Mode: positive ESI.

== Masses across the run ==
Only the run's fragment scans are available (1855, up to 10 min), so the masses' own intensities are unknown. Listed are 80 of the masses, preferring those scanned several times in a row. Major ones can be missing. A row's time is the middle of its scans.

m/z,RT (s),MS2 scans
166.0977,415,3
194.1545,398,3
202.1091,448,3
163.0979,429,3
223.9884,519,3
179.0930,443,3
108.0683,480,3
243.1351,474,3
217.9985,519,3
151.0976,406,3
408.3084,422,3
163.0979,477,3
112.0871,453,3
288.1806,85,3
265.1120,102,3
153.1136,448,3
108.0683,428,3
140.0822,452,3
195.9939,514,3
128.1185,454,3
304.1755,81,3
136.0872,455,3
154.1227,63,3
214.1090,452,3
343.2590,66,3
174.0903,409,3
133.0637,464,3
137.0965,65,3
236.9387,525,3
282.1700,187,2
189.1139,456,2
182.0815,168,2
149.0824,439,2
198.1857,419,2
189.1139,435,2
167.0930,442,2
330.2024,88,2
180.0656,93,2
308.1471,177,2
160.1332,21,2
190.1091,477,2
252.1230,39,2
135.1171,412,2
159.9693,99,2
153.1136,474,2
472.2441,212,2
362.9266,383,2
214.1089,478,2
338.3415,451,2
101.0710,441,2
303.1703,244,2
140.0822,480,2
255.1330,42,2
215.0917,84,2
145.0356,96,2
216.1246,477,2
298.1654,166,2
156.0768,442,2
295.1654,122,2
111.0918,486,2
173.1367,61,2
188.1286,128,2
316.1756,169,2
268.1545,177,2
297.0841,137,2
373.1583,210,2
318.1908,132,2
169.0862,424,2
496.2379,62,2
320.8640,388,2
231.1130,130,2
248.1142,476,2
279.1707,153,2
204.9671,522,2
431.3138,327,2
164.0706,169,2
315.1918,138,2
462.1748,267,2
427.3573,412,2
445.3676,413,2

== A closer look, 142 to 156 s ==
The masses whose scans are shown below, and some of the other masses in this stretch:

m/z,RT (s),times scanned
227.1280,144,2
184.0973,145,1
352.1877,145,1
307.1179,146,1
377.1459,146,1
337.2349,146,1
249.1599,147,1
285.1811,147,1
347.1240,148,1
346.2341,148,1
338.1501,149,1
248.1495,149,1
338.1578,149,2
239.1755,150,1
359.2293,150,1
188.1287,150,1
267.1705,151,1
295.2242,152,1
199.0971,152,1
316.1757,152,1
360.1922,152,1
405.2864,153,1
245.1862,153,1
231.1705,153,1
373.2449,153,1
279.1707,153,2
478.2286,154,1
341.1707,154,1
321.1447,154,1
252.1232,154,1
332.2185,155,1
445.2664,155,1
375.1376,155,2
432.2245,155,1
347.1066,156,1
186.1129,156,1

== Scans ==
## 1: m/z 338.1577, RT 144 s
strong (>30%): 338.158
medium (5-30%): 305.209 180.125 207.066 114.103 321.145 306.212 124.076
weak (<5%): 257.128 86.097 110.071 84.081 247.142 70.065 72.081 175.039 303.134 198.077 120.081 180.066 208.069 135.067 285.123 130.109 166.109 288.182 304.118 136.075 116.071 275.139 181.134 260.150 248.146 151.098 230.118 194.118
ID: Low-mass fragments fit 166.109 C7H12N5+, 151.098 C7H11N4+, 135.067 C6H7N4+, 124.076 C7H10NO+, 120.081 C8H10N+, 116.071 C5H10NO2+, 114.103 C5H12N3+, 110.071 C5H8N3+, 86.097 C5H12N+, 84.081 C5H10N+, 72.081 C4H10N+, 70.065 C4H8N+. Often a marker: 110.071 (histidine immonium), 86.097 (leucine or isoleucine immonium), 84.081 (lysine or pipecolate immonium); isomers are possible. No formula scored well. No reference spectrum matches.

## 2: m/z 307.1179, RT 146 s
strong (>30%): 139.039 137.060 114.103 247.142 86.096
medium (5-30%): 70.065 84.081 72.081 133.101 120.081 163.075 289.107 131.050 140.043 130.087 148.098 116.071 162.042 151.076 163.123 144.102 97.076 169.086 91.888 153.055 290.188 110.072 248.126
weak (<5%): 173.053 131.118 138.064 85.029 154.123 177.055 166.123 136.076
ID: Neutral losses: H2O to 289.107. Low-mass fragments fit 169.086 C9H13O3+, 153.055 C8H9O3+, 151.076 C9H11O2+, 144.102 C7H14NO2+, 139.039 C7H7O3+, 137.060 C8H9O2+, 133.101 C10H13+, 130.087 C6H12NO2+, 120.081 C8H10N+, 116.071 C5H10NO2+, 114.103 C5H12N3+, 110.072 C5H8N3+, 97.076 C5H9N2+, 86.096 C5H12N+, 84.081 C5H10N+, 72.081 C4H10N+, 70.065 C4H8N+. Often a marker: 86.096 (leucine or isoleucine immonium), 84.081 (lysine or pipecolate immonium), 70.065 (proline immonium); isomers are possible. No formula scored well. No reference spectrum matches.

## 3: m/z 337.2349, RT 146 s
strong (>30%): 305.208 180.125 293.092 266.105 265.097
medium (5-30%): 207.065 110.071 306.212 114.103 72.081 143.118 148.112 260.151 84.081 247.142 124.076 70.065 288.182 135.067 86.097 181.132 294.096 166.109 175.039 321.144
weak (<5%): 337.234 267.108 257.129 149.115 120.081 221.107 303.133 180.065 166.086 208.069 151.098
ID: Neutral losses: CH4O to 305.208. Low-mass fragments fit 166.109 C7H12N5+, 148.112 C10H14N+, 143.118 C7H15N2O+, 135.067 C6H7N4+, 124.076 C7H10NO+, 114.103 C5H12N3+, 110.071 C5H8N3+, 86.097 C5H12N+, 84.081 C5H10N+, 72.081 C4H10N+, 70.065 C4H8N+. Often a marker: 110.071 (histidine immonium); isomers are possible. No formula scored well. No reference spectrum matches.

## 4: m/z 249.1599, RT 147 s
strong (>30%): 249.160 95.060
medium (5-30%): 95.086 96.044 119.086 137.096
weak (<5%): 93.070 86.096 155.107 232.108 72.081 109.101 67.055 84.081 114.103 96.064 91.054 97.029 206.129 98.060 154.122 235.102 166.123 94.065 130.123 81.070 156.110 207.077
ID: C14H21N2O2+; most likely C14H20N2O2 as [M+H]+. No structure assigned. Estimated probability 0.93.
Annotated peaks: 249.160 precursor | 155.107 C9H15O2+ loss of C5H6N2 | 137.096 C9H13O+ loss of C5H8N2O | 119.086 C9H11+ loss of C5H10N2O2 | 109.101 C8H13+ loss of C6H8N2O2 | 97.029 C5H5O2+ loss of C9H16N2 | 96.044 C5H6NO+ loss of C9H15NO | 95.086 C7H11+ loss of C7H10N2O2 | 95.060 C5H7N2+ loss of C9H14O2 | 93.070 C7H9+ loss of C7H12N2O2 | 91.054 C7H7+ loss of C7H14N2O2 | 86.096 C5H12N+ loss of C9H9NO2 | 84.081 C5H10N+ loss of C9H11NO2 | 72.081 C4H10N+ loss of C10H11NO2 | 67.055 C5H7+ loss of C9H14N2O2

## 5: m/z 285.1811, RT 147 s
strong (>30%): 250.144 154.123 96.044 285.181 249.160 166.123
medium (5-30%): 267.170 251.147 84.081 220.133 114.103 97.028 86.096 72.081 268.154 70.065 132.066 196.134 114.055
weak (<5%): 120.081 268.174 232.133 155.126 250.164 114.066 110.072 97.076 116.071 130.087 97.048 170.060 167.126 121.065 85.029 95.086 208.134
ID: C14H25N2O4+; most likely C14H24N2O4 as [M+H]+. No structure assigned. Estimated probability 0.72.
Annotated peaks: 285.181 precursor | 268.154 C14H22NO4+ loss of NH3 | 267.170 C14H23N2O3+ loss of H2O | 250.144 C14H20NO3+ loss of H2O + NH3 | 249.160 C14H21N2O2+ loss of 2 H2O | 232.133 C14H18NO2+ loss of 2 H2O + NH3 | 220.133 C13H18NO2+ | 196.134 C11H18NO2+ loss of C3H7NO2 | 166.123 C10H16NO+ loss of C4H9NO3 | 154.123 C9H16NO+ loss of C5H9NO3 | 132.066 C5H10NO3+ loss of C9H15NO | 120.081 C8H10N+ loss of C6H15NO4 | 114.055 C5H8NO2+ loss of C9H17NO2 | 97.028 C5H5O2+ loss of C9H20N2O2 | 96.044 C5H6NO+ loss of C9H19NO3 | 86.096 C5H12N+ loss of C9H13NO4 | 84.081 C5H10N+ | 72.081 C4H10N+ | 70.065 C4H8N+

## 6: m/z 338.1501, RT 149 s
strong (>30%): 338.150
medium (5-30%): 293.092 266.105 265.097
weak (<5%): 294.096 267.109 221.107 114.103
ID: Likely Zolpidem carboxylic acid, Cc1ccc2nc(-c3ccc(C(=O)O)cc3)c(CC(=O)N(C)C)n2c1 (C19H19N3O3, [M+H]+). Estimated probability 0.86.
Annotated peaks: 338.150 precursor | 293.092 C17H13N2O3+ loss of C2H7N | 266.105 C16H14N2O2+• | 265.097 C16H13N2O2+ from *Cc1c(-c2ccc(C(=O)O)cc2)nc2ccc(C)cn12 | 221.107 C15H13N2+ loss of C4H7NO3 | 114.103 C5H12N3+
Structure candidates for C19H19N3O3 [M+H]+, most likely first: Zolpidem carboxylic acid, Cc1ccc2nc(-c3ccc(C(=O)O)cc3)c(CC(=O)N(C)C)n2c1 0.86 | Cc1ccc(-c2nc3ccc(C(=O)O)cn3c2CC(=O)N(C)C)cc1 0.09 | none of these 0.05

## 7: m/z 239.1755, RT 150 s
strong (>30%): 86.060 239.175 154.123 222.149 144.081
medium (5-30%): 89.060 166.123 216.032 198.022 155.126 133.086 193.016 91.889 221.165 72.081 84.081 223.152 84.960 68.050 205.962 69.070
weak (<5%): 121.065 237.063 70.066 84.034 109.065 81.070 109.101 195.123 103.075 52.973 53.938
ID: The ion is C13H23N2O2+. Estimated probability 0.95.
Annotated peaks: 239.175 precursor | 222.149 C13H20NO2+ loss of NH3 | 221.165 C13H21N2O+ loss of H2O | 166.123 C10H16NO+ loss of C3H7NO | 154.123 C9H16NO+ loss of C4H7NO | 144.081 C10H10N+ | 121.065 C8H9O+ loss of C5H14N2O | 109.101 C8H13+ loss of C5H10N2O2 | 109.065 C7H9O+ loss of C6H14N2O | 103.075 C5H11O2+ loss of C8H12N2 | 86.060 C4H8NO+ loss of C9H15NO | 84.081 C5H10N+ loss of C8H13NO2 | 81.070 C6H9+ loss of C7H14N2O2 | 72.081 C4H10N+ loss of C9H13NO2 | 70.066 C4H8N+ loss of C9H15NO2 | 69.070 C5H9+ loss of C8H14N2O2 | 68.050 C4H6N+ loss of C9H17NO2

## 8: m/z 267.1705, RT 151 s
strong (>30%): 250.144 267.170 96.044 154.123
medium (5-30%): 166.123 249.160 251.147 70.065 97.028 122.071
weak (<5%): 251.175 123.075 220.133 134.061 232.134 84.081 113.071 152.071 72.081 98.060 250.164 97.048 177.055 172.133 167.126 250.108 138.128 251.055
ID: Elutes with scan 5, and the two masses fit one molecule, C14H24N2O4, as [M+H]+ there and [M+H-H2O]+ here. That would make the ion C14H23N2O3+.
Annotated peaks: 267.170 precursor | 250.144 C14H20NO3+ loss of NH3 | 249.160 C14H21N2O2+ loss of H2O | 220.133 C13H18NO2+ loss of CH5NO | 166.123 C10H16NO+ loss of C4H7NO2 | 154.123 C9H16NO+ loss of C5H7NO2 | 134.061 C8H8NO+ loss of C6H15NO2 | 97.028 C5H5O2+ loss of C9H18N2O | 96.044 C5H6NO+ loss of C9H17NO2 | 70.065 C4H8N+ loss of C10H15NO3

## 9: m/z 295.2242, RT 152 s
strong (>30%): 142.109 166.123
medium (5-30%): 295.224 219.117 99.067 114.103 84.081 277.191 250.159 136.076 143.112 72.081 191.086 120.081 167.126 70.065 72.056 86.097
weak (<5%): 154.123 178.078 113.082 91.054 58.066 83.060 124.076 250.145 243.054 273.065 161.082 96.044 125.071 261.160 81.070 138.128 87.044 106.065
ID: Low-mass fragments fit 142.109 C5H12N5+, 114.103 C5H12N3+, 99.067 C3H7N4+, 86.097 C5H12N+, 84.081 C5H10N+, 72.081 C4H10N+, 72.056 C2H6N3+, 70.065 C4H8N+. Tentative formulas, best first: C14H27N6O+, score 0.17. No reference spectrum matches.

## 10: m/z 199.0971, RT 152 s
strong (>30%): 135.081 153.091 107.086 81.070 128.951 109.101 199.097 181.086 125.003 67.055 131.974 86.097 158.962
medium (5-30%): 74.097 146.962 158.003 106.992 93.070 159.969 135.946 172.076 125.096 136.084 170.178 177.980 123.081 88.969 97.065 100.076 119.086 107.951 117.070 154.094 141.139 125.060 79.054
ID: Neutral losses: H2O to 181.086, CH2O2 to 153.091, CH2O2 + H2O to 135.081, C5H8O4 to 67.055. Low-mass fragments fit 153.091 C9H13O2+, 135.081 C9H11O+, 125.096 C8H13O+, 125.060 C7H9O2+, 123.081 C8H11O+, 119.086 C9H11+, 109.101 C8H13+, 107.086 C8H11+, 97.065 C6H9O+, 93.070 C7H9+, 81.070 C6H9+, 79.054 C6H7+, 67.055 C5H7+. No formula scored well. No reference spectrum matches.

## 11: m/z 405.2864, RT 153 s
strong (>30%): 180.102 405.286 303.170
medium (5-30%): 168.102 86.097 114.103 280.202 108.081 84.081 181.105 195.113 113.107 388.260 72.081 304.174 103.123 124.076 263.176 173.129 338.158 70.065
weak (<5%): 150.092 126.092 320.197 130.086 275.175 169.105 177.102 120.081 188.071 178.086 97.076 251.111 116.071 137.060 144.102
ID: Ion formula probably C22H37N4O3+. Estimated probability 0.78.
Annotated peaks: 405.286 precursor | 388.260 C22H34N3O3+ loss of NH3 | 320.197 C17H26N3O3+ loss of C5H11N | 303.170 C17H23N2O3+ loss of C5H14N2 | 280.202 C15H26N3O2+ loss of C7H11NO | 263.176 C15H23N2O2+ loss of C7H14N2O | 195.113 C10H15N2O2+ | 180.102 C10H14NO2+ | 173.129 C8H17N2O2+ | 168.102 C9H14NO2+ | 150.092 C9H12NO+ | 126.092 C7H12NO+ | 124.076 C7H10NO+ | 114.103 C5H12N3+ | 113.107 C6H13N2+ | 108.081 C7H10N+ | 103.123 C5H15N2+ | 86.097 C5H12N+ | 84.081 C5H10N+ | 72.081 C4H10N+ | 70.065 C4H8N+

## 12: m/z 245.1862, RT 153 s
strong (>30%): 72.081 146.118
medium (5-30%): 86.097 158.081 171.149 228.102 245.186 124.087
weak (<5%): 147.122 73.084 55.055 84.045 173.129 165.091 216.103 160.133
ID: Level 3: related to the [M+H]+ ion of Valylproline, CC(C)C(N)C(=O)N1CCCC1C(=O)O, with +C2H6 (+30.0470 Da). Formula C12H24N2O3, [M+H]+. Treat the relationship as a lead only.
Annotated peaks: 245.186 precursor | 160.133 C8H18NO2+ loss of C4H7NO | 146.118 C7H16NO2+ loss of C5H9NO | 86.097 C5H12N+ loss of C7H13NO3 | 84.045 C4H6NO+ loss of C8H19NO2 | 72.081 C4H10N+ loss of C8H15NO3 | 55.055 C4H7+ loss of C8H18N2O3

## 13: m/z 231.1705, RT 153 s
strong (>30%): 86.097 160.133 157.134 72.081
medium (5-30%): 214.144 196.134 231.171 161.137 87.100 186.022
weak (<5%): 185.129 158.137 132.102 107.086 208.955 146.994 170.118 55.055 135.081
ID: The ion is C11H23N2O3+. Estimated probability 1.00.
Annotated peaks: 231.171 precursor | 214.144 C11H20NO3+ loss of NH3 | 196.134 C11H18NO2+ loss of H2O + NH3 | 185.129 C9H17N2O2+ loss of C2H6O | 160.133 C8H18NO2+ loss of C3H5NO | 157.134 C8H17N2O+ loss of C3H6O2 | 86.097 C5H12N+ loss of C6H11NO3 | 72.081 C4H10N+ loss of C7H13NO3

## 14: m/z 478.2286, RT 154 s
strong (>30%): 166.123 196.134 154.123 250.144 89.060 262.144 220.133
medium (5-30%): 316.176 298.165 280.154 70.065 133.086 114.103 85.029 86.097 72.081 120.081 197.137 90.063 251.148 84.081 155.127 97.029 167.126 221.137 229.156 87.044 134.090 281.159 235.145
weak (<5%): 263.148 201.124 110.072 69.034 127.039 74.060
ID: The ion is C21H36NO11+. Estimated probability 0.99.
Annotated peaks: 316.176 C15H26NO6+ loss of C6H10O5 | 298.165 C15H24NO5+ loss of C6H12O6 | 280.154 C15H22NO4+ loss of C6H14O7 | 262.144 C15H20NO3+ | 250.144 C14H20NO3+ | 220.133 C13H18NO2+ | 196.134 C11H18NO2+ | 166.123 C10H16NO+ | 154.123 C9H16NO+ | 133.086 C6H13O3+ | 120.081 C8H10N+ | 97.029 C5H5O2+ | 89.060 C4H9O2+ | 87.044 C4H7O2+ | 86.097 C5H12N+ | 85.029 C4H5O2+ | 84.081 C5H10N+ | 72.081 C4H10N+ | 70.065 C4H8N+ | 69.034 C4H5O+

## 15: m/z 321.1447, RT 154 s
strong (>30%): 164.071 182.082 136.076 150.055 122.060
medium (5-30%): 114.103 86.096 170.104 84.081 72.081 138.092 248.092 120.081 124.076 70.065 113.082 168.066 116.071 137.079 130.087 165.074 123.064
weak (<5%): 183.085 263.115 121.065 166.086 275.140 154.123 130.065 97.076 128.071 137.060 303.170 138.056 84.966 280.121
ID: Ion formula probably C16H21N2O5+. Another ion of the same compound would help confirm this. Estimated probability 0.64.
Annotated peaks: 248.092 C13H14NO4+ loss of C3H7NO | 182.082 C9H12NO3+ loss of C7H9NO2 | 168.066 C8H10NO3+ loss of C8H11NO2 | 164.071 C9H10NO2+ loss of C7H11NO3 | 150.055 C8H8NO2+ loss of C8H13NO3 | 138.092 C8H12NO+ loss of C8H9NO4 | 136.076 C8H10NO+ loss of C8H11NO4 | 130.087 C6H12NO2+ loss of C10H9NO3 | 124.076 C7H10NO+ loss of C9H11NO4 | 122.060 C7H8NO+ loss of C9H13NO4 | 120.081 C8H10N+ | 116.071 C5H10NO2+ | 86.096 C5H12N+ | 84.081 C5H10N+ | 72.081 C4H10N+ | 70.065 C4H8N+

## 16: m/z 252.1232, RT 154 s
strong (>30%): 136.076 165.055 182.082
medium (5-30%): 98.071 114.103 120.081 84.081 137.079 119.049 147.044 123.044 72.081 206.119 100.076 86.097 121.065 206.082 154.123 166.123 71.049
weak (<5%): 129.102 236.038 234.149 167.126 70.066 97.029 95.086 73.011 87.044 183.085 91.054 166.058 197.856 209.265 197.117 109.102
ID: Formula C13H17NO4, ion [M+H]+. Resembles Tyr-C4:0 (CCCC(=O)NC(Cc1ccc(O)cc1)C(=O)O) but not peak for peak; possibly an isomer.
Annotated peaks: 206.119 C12H16NO2+ loss of CH2O2 | 182.082 C9H12NO3+ loss of C4H6O | 165.055 C9H9O3+ loss of C4H9NO | 147.044 C9H7O2+ loss of C4H11NO2 | 136.076 C8H10NO+ loss of C5H8O3 | 123.044 C7H7O2+ loss of C6H11NO2 | 120.081 C8H10N+ loss of C5H8O4 | 119.049 C8H7O+ loss of C5H11NO3 | 91.054 C7H7+ loss of C6H11NO4 | 87.044 C4H7O2+ loss of C9H11NO2 | 71.049 C4H7O+ loss of C9H11NO3

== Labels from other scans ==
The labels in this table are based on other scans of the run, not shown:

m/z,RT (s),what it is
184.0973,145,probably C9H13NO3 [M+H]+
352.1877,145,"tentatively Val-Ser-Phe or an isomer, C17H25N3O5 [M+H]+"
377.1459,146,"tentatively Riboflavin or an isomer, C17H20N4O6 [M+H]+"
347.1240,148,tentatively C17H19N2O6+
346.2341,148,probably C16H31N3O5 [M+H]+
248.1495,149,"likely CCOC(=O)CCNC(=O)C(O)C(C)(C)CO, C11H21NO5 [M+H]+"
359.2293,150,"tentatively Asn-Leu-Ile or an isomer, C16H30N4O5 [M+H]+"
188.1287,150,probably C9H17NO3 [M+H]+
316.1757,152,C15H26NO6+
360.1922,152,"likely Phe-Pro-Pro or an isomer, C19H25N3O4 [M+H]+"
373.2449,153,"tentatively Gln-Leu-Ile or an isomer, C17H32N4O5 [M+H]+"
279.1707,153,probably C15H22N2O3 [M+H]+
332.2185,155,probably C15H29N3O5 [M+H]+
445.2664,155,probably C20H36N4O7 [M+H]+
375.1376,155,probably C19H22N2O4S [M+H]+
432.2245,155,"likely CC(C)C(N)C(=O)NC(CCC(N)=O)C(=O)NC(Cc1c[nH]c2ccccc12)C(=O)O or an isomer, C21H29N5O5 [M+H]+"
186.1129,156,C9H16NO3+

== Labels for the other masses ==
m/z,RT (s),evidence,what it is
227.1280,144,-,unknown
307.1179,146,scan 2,unknown
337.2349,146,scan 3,unknown
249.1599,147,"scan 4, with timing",probably [M+H-2H2O]+ of the molecule that gives 285.1811 (C14H24N2O4)
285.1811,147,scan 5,probably C14H24N2O4 [M+H]+
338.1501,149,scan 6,"likely Zolpidem carboxylic acid, C19H19N3O3 [M+H]+"
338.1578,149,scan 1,unknown
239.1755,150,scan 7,C13H23N2O2+
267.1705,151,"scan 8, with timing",probably [M+H-H2O]+ of the molecule that gives 285.1811 (C14H24N2O4)
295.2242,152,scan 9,unknown
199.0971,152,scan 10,unknown
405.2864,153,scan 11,tentatively C22H37N4O3+
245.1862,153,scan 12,probably C12H24N2O3 [M+H]+
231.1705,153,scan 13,C11H23N2O3+
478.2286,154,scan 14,C21H36NO11+
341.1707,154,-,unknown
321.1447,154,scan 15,tentatively C16H21N2O5+
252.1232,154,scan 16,"tentatively Tyr-C4:0 or an isomer, C13H17NO4 [M+H]+"
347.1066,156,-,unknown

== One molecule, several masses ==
- At 147 s, 3 masses probably come from one molecule, C14H24N2O4: 285.1811 [M+H]+, 267.1705 [M+H-H2O]+ and 249.1599 [M+H-2H2O]+.